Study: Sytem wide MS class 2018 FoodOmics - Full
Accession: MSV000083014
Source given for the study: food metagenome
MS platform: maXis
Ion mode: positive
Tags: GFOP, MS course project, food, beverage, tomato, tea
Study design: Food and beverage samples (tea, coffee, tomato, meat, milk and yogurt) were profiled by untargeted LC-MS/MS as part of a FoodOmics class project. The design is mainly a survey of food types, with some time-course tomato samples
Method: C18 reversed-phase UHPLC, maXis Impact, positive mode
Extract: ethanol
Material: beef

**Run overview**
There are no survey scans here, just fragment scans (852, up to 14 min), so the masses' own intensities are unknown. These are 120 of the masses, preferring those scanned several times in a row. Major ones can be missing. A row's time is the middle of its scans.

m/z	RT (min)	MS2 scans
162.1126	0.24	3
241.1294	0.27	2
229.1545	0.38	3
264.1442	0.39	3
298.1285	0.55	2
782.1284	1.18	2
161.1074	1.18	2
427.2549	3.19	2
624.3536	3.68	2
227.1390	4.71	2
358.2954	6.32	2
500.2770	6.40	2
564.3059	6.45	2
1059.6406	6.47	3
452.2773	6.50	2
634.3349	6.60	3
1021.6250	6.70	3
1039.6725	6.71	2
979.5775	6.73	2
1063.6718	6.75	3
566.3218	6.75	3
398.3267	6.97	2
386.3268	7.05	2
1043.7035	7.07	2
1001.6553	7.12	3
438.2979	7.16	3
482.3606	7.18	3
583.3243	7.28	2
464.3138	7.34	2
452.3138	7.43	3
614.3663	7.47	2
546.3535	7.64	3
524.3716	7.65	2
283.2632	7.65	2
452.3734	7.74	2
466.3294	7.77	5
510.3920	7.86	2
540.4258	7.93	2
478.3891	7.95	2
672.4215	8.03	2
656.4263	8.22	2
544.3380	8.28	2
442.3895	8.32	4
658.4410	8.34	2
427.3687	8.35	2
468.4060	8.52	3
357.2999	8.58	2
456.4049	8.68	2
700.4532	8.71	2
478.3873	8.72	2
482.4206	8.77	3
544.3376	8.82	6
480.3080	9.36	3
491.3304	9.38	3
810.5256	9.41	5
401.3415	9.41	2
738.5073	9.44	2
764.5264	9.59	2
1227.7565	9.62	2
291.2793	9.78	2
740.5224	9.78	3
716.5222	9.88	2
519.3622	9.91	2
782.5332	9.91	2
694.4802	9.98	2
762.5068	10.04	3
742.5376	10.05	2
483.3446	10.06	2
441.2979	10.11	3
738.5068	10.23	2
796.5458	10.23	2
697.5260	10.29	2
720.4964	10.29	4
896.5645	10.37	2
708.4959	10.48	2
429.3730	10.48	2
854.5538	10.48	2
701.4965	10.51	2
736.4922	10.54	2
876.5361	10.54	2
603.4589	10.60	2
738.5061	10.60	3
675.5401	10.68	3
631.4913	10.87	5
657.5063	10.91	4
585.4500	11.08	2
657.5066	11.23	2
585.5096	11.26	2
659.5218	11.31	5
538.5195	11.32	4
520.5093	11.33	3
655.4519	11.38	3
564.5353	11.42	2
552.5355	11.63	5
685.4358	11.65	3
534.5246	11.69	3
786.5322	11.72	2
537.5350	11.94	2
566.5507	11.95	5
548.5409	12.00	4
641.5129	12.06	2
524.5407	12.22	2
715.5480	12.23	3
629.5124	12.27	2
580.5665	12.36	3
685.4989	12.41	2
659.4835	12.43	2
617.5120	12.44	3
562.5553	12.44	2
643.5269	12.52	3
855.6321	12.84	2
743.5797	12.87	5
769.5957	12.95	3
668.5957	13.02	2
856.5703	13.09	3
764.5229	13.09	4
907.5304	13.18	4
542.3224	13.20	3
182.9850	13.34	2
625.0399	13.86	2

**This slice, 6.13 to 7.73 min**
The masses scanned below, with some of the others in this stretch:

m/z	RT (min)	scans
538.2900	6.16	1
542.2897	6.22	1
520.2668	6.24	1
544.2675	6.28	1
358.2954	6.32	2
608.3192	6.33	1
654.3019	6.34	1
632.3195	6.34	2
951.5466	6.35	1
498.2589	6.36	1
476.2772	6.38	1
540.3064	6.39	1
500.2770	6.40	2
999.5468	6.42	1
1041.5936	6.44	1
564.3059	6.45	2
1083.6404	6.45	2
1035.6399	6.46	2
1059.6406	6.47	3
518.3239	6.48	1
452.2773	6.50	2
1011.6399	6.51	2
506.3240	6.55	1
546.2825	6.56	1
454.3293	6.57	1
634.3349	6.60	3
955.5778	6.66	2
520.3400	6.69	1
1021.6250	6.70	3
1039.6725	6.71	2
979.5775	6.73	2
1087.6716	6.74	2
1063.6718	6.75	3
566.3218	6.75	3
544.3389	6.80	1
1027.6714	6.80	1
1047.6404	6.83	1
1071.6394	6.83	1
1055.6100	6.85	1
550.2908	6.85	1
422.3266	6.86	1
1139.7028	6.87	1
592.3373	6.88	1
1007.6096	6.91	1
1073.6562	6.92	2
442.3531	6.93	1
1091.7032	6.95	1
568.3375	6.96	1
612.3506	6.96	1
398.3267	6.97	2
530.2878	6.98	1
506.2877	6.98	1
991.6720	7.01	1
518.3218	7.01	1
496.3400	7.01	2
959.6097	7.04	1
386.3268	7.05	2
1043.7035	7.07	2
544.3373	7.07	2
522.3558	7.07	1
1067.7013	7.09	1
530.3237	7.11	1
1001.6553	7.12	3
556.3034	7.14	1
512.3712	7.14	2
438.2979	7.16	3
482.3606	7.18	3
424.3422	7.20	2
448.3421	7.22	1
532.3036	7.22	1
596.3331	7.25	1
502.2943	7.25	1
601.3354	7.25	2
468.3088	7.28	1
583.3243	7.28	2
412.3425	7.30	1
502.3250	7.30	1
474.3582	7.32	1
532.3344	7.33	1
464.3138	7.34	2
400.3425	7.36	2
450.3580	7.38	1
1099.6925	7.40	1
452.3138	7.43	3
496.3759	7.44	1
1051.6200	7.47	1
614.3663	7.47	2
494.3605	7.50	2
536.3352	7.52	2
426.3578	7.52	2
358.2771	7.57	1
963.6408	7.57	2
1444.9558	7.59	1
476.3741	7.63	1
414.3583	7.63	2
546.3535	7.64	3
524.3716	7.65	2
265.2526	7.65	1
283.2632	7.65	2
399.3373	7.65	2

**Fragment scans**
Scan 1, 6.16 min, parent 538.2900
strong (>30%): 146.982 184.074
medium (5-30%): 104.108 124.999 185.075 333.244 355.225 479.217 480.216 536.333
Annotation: Best ion formula, uncertain: C26H46NNaO7P+. (p = 0.68).
Assigned peaks:
- 479.217 = C23H37NaO7P+ (loss of C3H9N)
- 333.244 = C21H33O3+
- 146.982 = C2H5NaO4P+
- 104.108 = C5H14NO+

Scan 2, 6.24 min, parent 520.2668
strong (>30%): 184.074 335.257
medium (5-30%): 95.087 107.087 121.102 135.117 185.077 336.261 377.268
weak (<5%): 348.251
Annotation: The ion is C24H43NO9P+. This scan alone may not settle the call.

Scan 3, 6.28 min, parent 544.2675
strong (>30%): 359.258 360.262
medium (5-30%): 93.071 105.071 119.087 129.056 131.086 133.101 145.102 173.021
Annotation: The ion is C26H43NO9P+.

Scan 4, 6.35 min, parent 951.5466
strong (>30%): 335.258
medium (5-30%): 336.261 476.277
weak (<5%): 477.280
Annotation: Tentatively the lipid LPE 18:3 (C23H42NO7P, [2M+H]+). Another ion of the same compound would help confirm this. (p = 0.56).
Assigned peaks:
- 335.258 = C21H35O3+

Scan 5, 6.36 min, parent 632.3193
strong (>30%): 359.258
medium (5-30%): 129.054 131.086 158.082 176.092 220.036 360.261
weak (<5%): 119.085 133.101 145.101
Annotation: By mass alone: 158.082 C7H12NO3+, 131.086 C10H11+.

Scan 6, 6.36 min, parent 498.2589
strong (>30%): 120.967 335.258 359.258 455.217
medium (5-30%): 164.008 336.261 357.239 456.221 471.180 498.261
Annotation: Comes out with scan 4, and the two masses fit one molecule, C23H42NO7P, as [2M+H]+ there and [M+Na]+ here. Tentatively the lipid LPE 18:3 (C23H42NO7P, [M+Na]+). (p = 0.64).
Assigned peaks:
- 498.261 = precursor
- 455.217 = C21H37NaO7P+ (loss of C2H5N)
- 359.258 = C21H36NaO3+ (loss of C2H6NO4P)
- 335.258 = C19H36NaO3+ (loss of C4H6NO4P)
- 164.008 = C2H8NNaO4P+

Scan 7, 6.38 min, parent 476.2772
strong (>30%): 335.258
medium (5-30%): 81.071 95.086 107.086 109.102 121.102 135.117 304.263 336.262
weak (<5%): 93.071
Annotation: Appears at about the same time as scan 4, and the two masses fit one molecule, C23H42NO7P, as [2M+H]+ there and [M+H]+ here. [M+H]+ of LPE 18:3, C23H42NO7P (rule-based lipid annotation).
Assigned peaks:
- 335.258 = C21H35O3+ (loss of C2H8NO4P)
- 135.117 = C10H15+
- 121.102 = C9H13+
- 109.102 = C8H13+
- 107.086 = C8H11+
- 95.086 = C7H11+
- 93.071 = C7H9+

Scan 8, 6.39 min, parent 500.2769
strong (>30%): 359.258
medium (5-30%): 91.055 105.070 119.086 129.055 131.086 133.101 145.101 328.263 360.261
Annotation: Lipid: LPE 20:5 (C25H42NO7P, [M+H]+). Double-bond position and branching are not determined.
Assigned peaks:
- 359.258 = C23H35O3+ (loss of C2H8NO4P)
- 145.101 = C11H13+
- 133.101 = C10H13+
- 131.086 = C10H11+
- 129.055 = C6H9O3+
- 119.086 = C9H11+
- 105.070 = C8H9+
- 91.055 = C7H7+

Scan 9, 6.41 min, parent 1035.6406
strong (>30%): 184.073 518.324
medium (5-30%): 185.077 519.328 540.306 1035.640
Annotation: Likely the lipid LPC 18:3 (C26H48NO7P, [2M+H]+). Another ion of the same compound would help confirm this. (p = 0.81)

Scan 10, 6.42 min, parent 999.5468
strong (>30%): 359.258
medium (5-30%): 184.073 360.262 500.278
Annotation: Elutes with scan 8, and the two masses fit one molecule, C25H42NO7P, as [M+H]+ there and [2M+H]+ here. That would make the ion C50H85N2O14P2+.

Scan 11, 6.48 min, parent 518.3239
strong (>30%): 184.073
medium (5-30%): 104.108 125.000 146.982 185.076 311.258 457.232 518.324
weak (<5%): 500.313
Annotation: Appears at about the same time as scan 9, and together they fit one molecule, C26H48NO7P, as [2M+H]+ there and [M+H]+ here. Likely the lipid LPC 18:3 (C26H48NO7P, [M+H]+). (p = 0.75).
Assigned peaks:
- 518.324 = precursor
- 125.000 = C2H6O4P+
- 104.108 = C5H14NO+

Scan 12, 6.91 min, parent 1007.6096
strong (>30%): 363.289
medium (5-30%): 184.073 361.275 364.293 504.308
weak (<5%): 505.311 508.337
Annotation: The ion is C50H93N2O14P2+. Another ion of the same compound would help confirm this.

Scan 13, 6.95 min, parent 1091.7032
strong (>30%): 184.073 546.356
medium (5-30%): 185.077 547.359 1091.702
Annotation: Likely the lipid LPC 20:3 (C28H52NO7P, [2M+H]+). Another ion of the same compound would help confirm this. (p = 0.73)

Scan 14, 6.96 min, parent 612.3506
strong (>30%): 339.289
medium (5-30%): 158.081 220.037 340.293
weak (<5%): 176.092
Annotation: Best ion formula, uncertain: C28H55NO11P+.

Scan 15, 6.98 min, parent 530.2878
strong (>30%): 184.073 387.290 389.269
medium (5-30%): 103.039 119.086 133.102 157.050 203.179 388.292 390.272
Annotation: Best ion formula, uncertain: C26H45NO8P+. (p = 0.87).
Assigned peaks:
- 389.269 = C24H37O4+ (loss of C2H8NO4P)
- 387.290 = C25H39O3+ (loss of CH6NO5P)
- 157.050 = C7H9O4+
- 133.102 = C10H13+
- 119.086 = C9H11+
- 103.039 = C4H7O3+

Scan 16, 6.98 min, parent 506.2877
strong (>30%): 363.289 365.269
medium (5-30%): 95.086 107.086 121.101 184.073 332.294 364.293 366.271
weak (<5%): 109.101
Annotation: The ion is C24H45NO8P+.

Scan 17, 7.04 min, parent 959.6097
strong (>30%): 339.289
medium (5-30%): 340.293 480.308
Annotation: Best ion formula, uncertain: C46H93N2O14P2+.

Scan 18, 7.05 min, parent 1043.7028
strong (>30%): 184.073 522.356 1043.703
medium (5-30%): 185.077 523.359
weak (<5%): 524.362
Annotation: The ion is C52H105N2O14P2+.

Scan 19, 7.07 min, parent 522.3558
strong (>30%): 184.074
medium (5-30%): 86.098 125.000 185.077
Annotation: Lipid LPC 18:1 (C26H52NO7P, [M+H]+), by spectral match. Double-bond position and branching are not determined.
Assigned peaks:
- 125.000 = C2H6O4P+
- 86.098 = C5H12N+

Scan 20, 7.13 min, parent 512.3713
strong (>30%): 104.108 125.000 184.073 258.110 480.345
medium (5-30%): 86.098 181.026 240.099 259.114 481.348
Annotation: C25H55NO7P+; most likely C25H54NO7P as [M+H]+. No structure assigned.

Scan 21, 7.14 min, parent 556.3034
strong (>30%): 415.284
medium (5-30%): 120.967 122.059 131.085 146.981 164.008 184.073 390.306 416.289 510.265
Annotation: Best ion formula, uncertain: C28H47NO8P+.

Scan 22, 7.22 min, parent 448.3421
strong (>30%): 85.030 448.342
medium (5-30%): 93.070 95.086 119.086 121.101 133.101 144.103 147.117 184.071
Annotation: By mass alone: 144.103 C7H14NO2+, 121.101 C9H13+, 119.086 C9H11+, 93.070 C7H9+.

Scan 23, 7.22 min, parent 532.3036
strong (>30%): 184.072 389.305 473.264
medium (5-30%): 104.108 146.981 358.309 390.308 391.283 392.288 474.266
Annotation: Unassigned.

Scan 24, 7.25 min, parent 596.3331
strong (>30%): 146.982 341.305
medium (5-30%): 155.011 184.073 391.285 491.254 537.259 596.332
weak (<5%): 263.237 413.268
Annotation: Best ion formula, uncertain: C29H52NNaO8P+. (p = 0.53). Likely class: Glycerophospholipids.
Assigned peaks:
- 596.332 = precursor
- 537.259 = C26H43NaO8P+ (loss of C3H9N)
- 491.254 = C25H41NaO6P+ (loss of C4H11NO2)
- 391.285 = C24H39O4+
- 341.305 = C21H41O3+
- 146.982 = C2H5NaO4P+

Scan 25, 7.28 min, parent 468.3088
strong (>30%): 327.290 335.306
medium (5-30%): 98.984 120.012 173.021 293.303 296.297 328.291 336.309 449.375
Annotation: The ion is C22H47NO7P+.

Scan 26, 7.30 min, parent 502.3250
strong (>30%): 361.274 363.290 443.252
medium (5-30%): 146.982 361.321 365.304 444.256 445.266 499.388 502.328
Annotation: Losses from the precursor: C3H9N to 443.252.

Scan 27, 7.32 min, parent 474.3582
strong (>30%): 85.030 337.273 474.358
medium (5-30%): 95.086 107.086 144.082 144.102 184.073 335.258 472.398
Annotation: The ion is C29H48NO4+.

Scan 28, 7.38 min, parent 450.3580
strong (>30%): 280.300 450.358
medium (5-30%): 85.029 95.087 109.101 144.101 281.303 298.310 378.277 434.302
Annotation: The ion is C27H48NO4+. (p = 0.99).
Assigned peaks:
- 450.358 = precursor
- 280.300 = C19H38N+ (loss of C8H10O4)
- 109.101 = C8H13+
- 95.087 = C7H11+
- 85.029 = C4H5O2+

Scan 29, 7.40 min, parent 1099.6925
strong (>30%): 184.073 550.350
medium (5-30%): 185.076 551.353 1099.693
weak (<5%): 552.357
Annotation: Best ion formula, uncertain: C54H105N2O16P2+. Another ion of the same compound would help confirm this.

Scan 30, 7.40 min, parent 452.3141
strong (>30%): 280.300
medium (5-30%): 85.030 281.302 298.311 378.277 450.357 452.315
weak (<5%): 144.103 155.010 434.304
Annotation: The ion is C22H47NO6P+. This scan alone may not settle the call.

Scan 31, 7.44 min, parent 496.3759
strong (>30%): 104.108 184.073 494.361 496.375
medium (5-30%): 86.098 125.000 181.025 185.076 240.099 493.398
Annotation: Likely the lipid LPC O-17:0 (C25H54NO6P, [M+H]+). (p = 0.76).
Assigned peaks:
- 496.375 = precursor
- 125.000 = C2H6O4P+
- 104.108 = C5H14NO+
- 86.098 = C5H12N+

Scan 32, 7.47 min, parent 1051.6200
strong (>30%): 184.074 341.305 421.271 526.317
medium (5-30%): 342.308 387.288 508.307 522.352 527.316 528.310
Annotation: The ion is C48H97N2O18P2+.

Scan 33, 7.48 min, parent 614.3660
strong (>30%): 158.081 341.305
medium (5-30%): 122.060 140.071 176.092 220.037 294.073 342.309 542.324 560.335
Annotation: Losses from the precursor: 3 H2O to 560.335. By mass alone: 158.081 C7H12NO3+, 140.071 C7H10NO2+, 122.060 C7H8NO+.

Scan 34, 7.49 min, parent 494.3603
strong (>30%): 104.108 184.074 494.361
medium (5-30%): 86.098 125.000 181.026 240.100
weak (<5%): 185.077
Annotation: C25H53NO6P+; most likely C25H52NO6P as [M+H]+. No structure assigned. (p = 0.99).
Assigned peaks:
- 494.361 = precursor
- 240.100 = C8H19NO5P+
- 181.026 = C5H10O5P+
- 125.000 = C2H6O4P+
- 104.108 = C5H14NO+
- 86.098 = C5H12N+

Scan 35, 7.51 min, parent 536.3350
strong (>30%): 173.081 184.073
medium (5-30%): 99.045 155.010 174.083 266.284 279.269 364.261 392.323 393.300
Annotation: C26H51NO8P+; most likely C26H50NO8P as [M+H]+. No structure assigned. (p = 0.74).
Assigned peaks:
- 364.261 = C18H39NO4P+ (loss of C8H12O4)
- 279.269 = C19H35O+
- 173.081 = C8H13O4+
- 155.010 = C3H8O5P+
- 99.045 = C5H7O2+

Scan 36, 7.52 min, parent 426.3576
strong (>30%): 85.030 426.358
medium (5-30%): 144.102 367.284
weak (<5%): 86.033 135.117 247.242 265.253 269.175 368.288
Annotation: [M+H]+ of CAR 18:1, C25H47NO4 (rule-based lipid annotation).
Assigned peaks:
- 426.358 = precursor
- 367.284 = C22H39O4+ (loss of C3H9N)
- 269.175 = C15H25O4+ (loss of C10H23N)
- 265.253 = C18H33O+ (loss of C7H15NO3)
- 247.242 = C18H31+ (loss of C7H17NO4)
- 144.102 = C7H14NO2+
- 135.117 = C10H15+

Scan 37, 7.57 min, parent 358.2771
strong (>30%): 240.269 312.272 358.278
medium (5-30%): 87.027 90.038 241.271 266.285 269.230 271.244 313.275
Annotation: C20H40NO2S+; most likely C20H39NO2S as [M+H]+. No structure assigned.

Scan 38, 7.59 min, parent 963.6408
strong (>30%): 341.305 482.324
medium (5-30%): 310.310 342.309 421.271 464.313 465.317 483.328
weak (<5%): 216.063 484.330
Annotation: The ion is C46H97N2O14P2+. (p = 0.95). Likely class: Glycerophospholipids.
Assigned peaks:
- 464.313 = C27H44O6+•
- 421.271 = C23H37N2O5+
- 341.305 = C21H41O3+

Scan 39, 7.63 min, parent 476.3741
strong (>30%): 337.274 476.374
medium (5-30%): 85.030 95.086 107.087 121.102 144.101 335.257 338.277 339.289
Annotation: Best ion formula, uncertain: C29H50NO4+. (p = 0.55).
Assigned peaks:
- 476.374 = precursor
- 337.274 = C21H37O3+ (loss of C8H13NO)
- 121.102 = C9H13+
- 107.087 = C8H11+
- 95.086 = C7H11+

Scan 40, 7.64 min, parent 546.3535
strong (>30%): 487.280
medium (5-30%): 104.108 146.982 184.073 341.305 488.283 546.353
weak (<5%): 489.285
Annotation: LPC 18:0, C26H54NO7P, [M+Na]+ (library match). Branching and the place of the chain on the backbone are not determined.
Assigned peaks:
- 546.353 = precursor
- 487.280 = C23H45NaO7P+ (loss of C3H9N)
- 341.305 = C21H41O3+
- 146.982 = C2H5NaO4P+
- 104.108 = C5H14NO+

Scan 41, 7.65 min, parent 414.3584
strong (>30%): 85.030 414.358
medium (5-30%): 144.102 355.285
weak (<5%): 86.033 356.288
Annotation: Level 3: CAR 17:0 | C24H47NO4 | [M+H]+.
Assigned peaks:
- 414.358 = precursor
- 355.285 = C21H39O4+ (loss of C3H9N)
- 144.102 = C7H14NO2+

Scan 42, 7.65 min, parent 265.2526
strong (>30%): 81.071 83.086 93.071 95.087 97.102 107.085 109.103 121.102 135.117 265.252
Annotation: The ion is C18H33O+. (p = 1.00).
Assigned peaks:
- 265.252 = precursor
- 135.117 = C10H15+ (loss of C8H18O)
- 121.102 = C9H13+ (loss of C9H20O)
- 109.103 = C8H13+ (loss of C10H20O)
- 107.085 = C8H11+ (loss of C10H22O)
- 97.102 = C7H13+ (loss of C11H20O)
- 93.071 = C7H9+ (loss of C11H24O)
- 83.086 = C6H11+ (loss of C12H22O)
- 81.071 = C6H9+ (loss of C12H24O)

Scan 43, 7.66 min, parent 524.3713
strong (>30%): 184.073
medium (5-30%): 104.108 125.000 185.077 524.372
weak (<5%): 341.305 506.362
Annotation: Appears at about the same time as scan 40, and the two masses fit one molecule, C26H54NO7P, as [M+Na]+ there and [M+H]+ here. [M+H]+ of LPC 18:0, C26H54NO7P (rule-based lipid annotation).
Assigned peaks:
- 524.372 = precursor
- 506.362 = C26H53NO6P+ (loss of H2O)
- 341.305 = C21H41O3+ (loss of C5H14NO4P)
- 125.000 = C2H6O4P+
- 104.108 = C5H14NO+

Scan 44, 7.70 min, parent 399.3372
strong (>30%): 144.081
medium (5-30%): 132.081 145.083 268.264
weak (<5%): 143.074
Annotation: C26H43N2O+; most likely C26H42N2O as [M+H]+. No structure assigned. (p = 0.98).
Assigned peaks:
- 268.264 = C17H34NO+ (loss of C9H9N)
- 144.081 = C10H10N+
- 132.081 = C9H10N+

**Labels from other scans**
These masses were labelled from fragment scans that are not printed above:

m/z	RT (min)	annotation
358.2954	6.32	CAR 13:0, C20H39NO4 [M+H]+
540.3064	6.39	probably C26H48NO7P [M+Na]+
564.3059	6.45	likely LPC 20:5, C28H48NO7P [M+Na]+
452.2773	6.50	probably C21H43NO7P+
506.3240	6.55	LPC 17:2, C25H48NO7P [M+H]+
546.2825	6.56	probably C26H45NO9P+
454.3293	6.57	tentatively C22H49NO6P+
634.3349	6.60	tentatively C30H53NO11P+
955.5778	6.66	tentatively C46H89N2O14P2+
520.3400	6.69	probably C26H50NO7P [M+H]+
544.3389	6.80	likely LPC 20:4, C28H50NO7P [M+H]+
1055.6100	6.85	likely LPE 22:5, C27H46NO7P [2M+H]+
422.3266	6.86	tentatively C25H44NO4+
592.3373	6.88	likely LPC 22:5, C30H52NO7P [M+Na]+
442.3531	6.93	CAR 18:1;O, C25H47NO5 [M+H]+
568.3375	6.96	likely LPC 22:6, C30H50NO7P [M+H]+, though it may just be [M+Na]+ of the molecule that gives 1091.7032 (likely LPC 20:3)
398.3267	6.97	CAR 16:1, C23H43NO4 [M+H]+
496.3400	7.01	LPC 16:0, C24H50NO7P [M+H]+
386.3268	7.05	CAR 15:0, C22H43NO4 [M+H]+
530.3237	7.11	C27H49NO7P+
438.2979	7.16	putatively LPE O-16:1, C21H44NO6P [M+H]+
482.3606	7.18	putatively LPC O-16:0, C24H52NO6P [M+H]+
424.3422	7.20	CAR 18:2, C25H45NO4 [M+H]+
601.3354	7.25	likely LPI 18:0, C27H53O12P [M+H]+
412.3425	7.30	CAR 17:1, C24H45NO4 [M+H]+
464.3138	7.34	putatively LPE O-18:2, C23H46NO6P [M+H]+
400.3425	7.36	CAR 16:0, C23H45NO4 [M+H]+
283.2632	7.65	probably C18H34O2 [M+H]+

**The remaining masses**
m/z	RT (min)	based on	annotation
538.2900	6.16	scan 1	tentatively C26H46NNaO7P+
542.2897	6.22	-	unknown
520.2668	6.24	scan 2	probably C24H43NO9P+
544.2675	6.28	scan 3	probably C26H43NO9P+
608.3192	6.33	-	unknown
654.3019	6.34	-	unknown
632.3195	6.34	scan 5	unknown
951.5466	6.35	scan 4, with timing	probably [2M+H]+ of the molecule that gives 476.2772 (LPE 18:3)
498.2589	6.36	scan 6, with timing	probably [M+Na]+ of the molecule that gives 476.2772 (LPE 18:3)
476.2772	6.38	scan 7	LPE 18:3, C23H42NO7P [M+H]+
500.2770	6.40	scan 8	LPE 20:5, C25H42NO7P [M+H]+
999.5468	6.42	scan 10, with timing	probably [2M+H]+ of the molecule that gives 500.2770 (LPE 20:5)
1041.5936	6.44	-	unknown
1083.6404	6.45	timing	probably [2M+H]+ of the molecule that gives 564.3059 (likely LPC 20:5)
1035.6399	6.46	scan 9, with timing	probably [2M+H]+ of the molecule that gives 518.3239 (likely LPC 18:3)
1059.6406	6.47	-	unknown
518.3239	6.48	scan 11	likely LPC 18:3, C26H48NO7P [M+H]+
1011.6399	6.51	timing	probably [2M+H]+ of the molecule that gives 506.3240 (LPC 17:2)
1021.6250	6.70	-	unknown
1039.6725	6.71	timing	probably [2M+H]+ of the molecule that gives 520.3400 (C26H50NO7P)
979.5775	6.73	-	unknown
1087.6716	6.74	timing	probably [2M+H]+ of the molecule that gives 544.3389 (likely LPC 20:4)
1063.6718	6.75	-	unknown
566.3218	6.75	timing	probably [M+Na]+ of the molecule that gives 544.3389 (likely LPC 20:4)
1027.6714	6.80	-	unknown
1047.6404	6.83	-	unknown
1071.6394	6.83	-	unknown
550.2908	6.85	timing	probably [M+Na]+ of the molecule that gives 1055.6100 (likely LPE 22:5)
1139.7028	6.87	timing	probably [2M+H]+ of the molecule that gives 592.3373 (likely LPC 22:5)
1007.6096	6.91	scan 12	probably C50H93N2O14P2+
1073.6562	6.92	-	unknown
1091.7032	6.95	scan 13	likely LPC 20:3, C28H52NO7P [2M+H]+
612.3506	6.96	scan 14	tentatively C28H55NO11P+
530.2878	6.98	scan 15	tentatively C26H45NO8P+
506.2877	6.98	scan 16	probably C24H45NO8P+
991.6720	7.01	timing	probably [2M+H]+ of the molecule that gives 496.3400 (LPC 16:0)
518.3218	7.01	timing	probably [M+Na]+ of the molecule that gives 496.3400 (LPC 16:0)
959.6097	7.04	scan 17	tentatively C46H93N2O14P2+
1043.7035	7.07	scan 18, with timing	probably [2M+H]+ of the molecule that gives 522.3558 (putatively LPC 18:1)
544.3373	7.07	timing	probably [M+Na]+ of the molecule that gives 522.3558 (putatively LPC 18:1)
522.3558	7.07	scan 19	putatively LPC 18:1, C26H52NO7P [M+H]+
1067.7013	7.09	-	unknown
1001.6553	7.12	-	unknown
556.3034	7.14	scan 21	tentatively C28H47NO8P+
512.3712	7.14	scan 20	probably C25H54NO7P [M+H]+
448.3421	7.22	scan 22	unknown
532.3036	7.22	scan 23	unknown
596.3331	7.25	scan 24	tentatively C29H52NNaO8P+
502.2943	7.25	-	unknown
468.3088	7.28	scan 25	probably C22H47NO7P+
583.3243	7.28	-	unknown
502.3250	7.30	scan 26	unknown
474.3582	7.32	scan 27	probably C29H48NO4+
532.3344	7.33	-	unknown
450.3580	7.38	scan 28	C27H48NO4+
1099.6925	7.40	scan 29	tentatively C54H105N2O16P2+
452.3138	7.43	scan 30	probably C22H47NO6P+
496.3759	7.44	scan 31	likely LPC O-17:0, C25H54NO6P [M+H]+
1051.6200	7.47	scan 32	probably C48H97N2O18P2+
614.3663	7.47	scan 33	unknown
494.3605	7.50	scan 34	probably C25H52NO6P [M+H]+
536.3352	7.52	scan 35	probably C26H50NO8P [M+H]+
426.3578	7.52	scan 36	CAR 18:1, C25H47NO4 [M+H]+
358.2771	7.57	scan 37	probably C20H39NO2S [M+H]+
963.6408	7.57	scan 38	C46H97N2O14P2+
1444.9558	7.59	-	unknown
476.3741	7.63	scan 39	tentatively C29H50NO4+
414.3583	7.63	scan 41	CAR 17:0, C24H47NO4 [M+H]+
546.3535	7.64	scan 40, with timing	probably [M+Na]+ of the molecule that gives 524.3716 (LPC 18:0)
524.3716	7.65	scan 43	LPC 18:0, C26H54NO7P [M+H]+
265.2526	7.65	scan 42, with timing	probably [M+H-H2O]+ of the molecule that gives 283.2632 (C18H34O2)
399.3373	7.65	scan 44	probably C26H42N2O [M+H]+

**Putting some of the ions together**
- At 6.38 min, 3 masses probably come from one molecule, LPE 18:3 (C23H42NO7P): 476.2772 [M+H]+, 498.2589 [M+Na]+ and 951.5466 [2M+H]+.
- At 6.40 min, 2 masses probably come from one molecule, LPE 20:5 (C25H42NO7P): 500.2770 [M+H]+ and 999.5468 [2M+H]+.
- At 6.45 min, 2 masses probably come from one molecule, likely LPC 20:5 (C28H48NO7P): 564.3059 [M+Na]+ and 1083.6404 [2M+H]+.
- At 6.48 min, 2 masses probably come from one molecule, likely LPC 18:3 (C26H48NO7P): 518.3239 [M+H]+ and 1035.6399 [2M+H]+.
- At 6.55 min, 2 masses probably come from one molecule, LPC 17:2 (C25H48NO7P): 506.3240 [M+H]+ and 1011.6399 [2M+H]+.
- At 6.69 min, 2 masses probably come from one molecule, C26H50NO7P: 520.3400 [M+H]+ and 1039.6725 [2M+H]+.
- At 6.80 min, 3 masses probably come from one molecule, likely LPC 20:4 (C28H50NO7P): 544.3389 [M+H]+, 566.3218 [M+Na]+ and 1087.6716 [2M+H]+.
- At 6.85 min, 2 masses probably come from one molecule, likely LPE 22:5 (C27H46NO7P): 1055.6100 [2M+H]+ and 550.2908 [M+Na]+.
- At 6.88 min, 2 masses probably come from one molecule, likely LPC 22:5 (C30H52NO7P): 592.3373 [M+Na]+ and 1139.7028 [2M+H]+.
- At 7.01 min, 3 masses probably come from one molecule, LPC 16:0 (C24H50NO7P): 496.3400 [M+H]+, 518.3218 [M+Na]+ and 991.6720 [2M+H]+.
- At 7.07 min, 3 masses probably come from one molecule, putatively LPC 18:1 (C26H52NO7P): 522.3558 [M+H]+, 544.3373 [M+Na]+ and 1043.7035 [2M+H]+.
- At 7.65 min, 2 masses probably come from one molecule, LPC 18:0 (C26H54NO7P): 524.3716 [M+H]+ and 546.3535 [M+Na]+.
- At 7.65 min, 2 masses probably come from one molecule, C18H34O2: 283.2632 [M+H]+ and 265.2526 [M+H-H2O]+.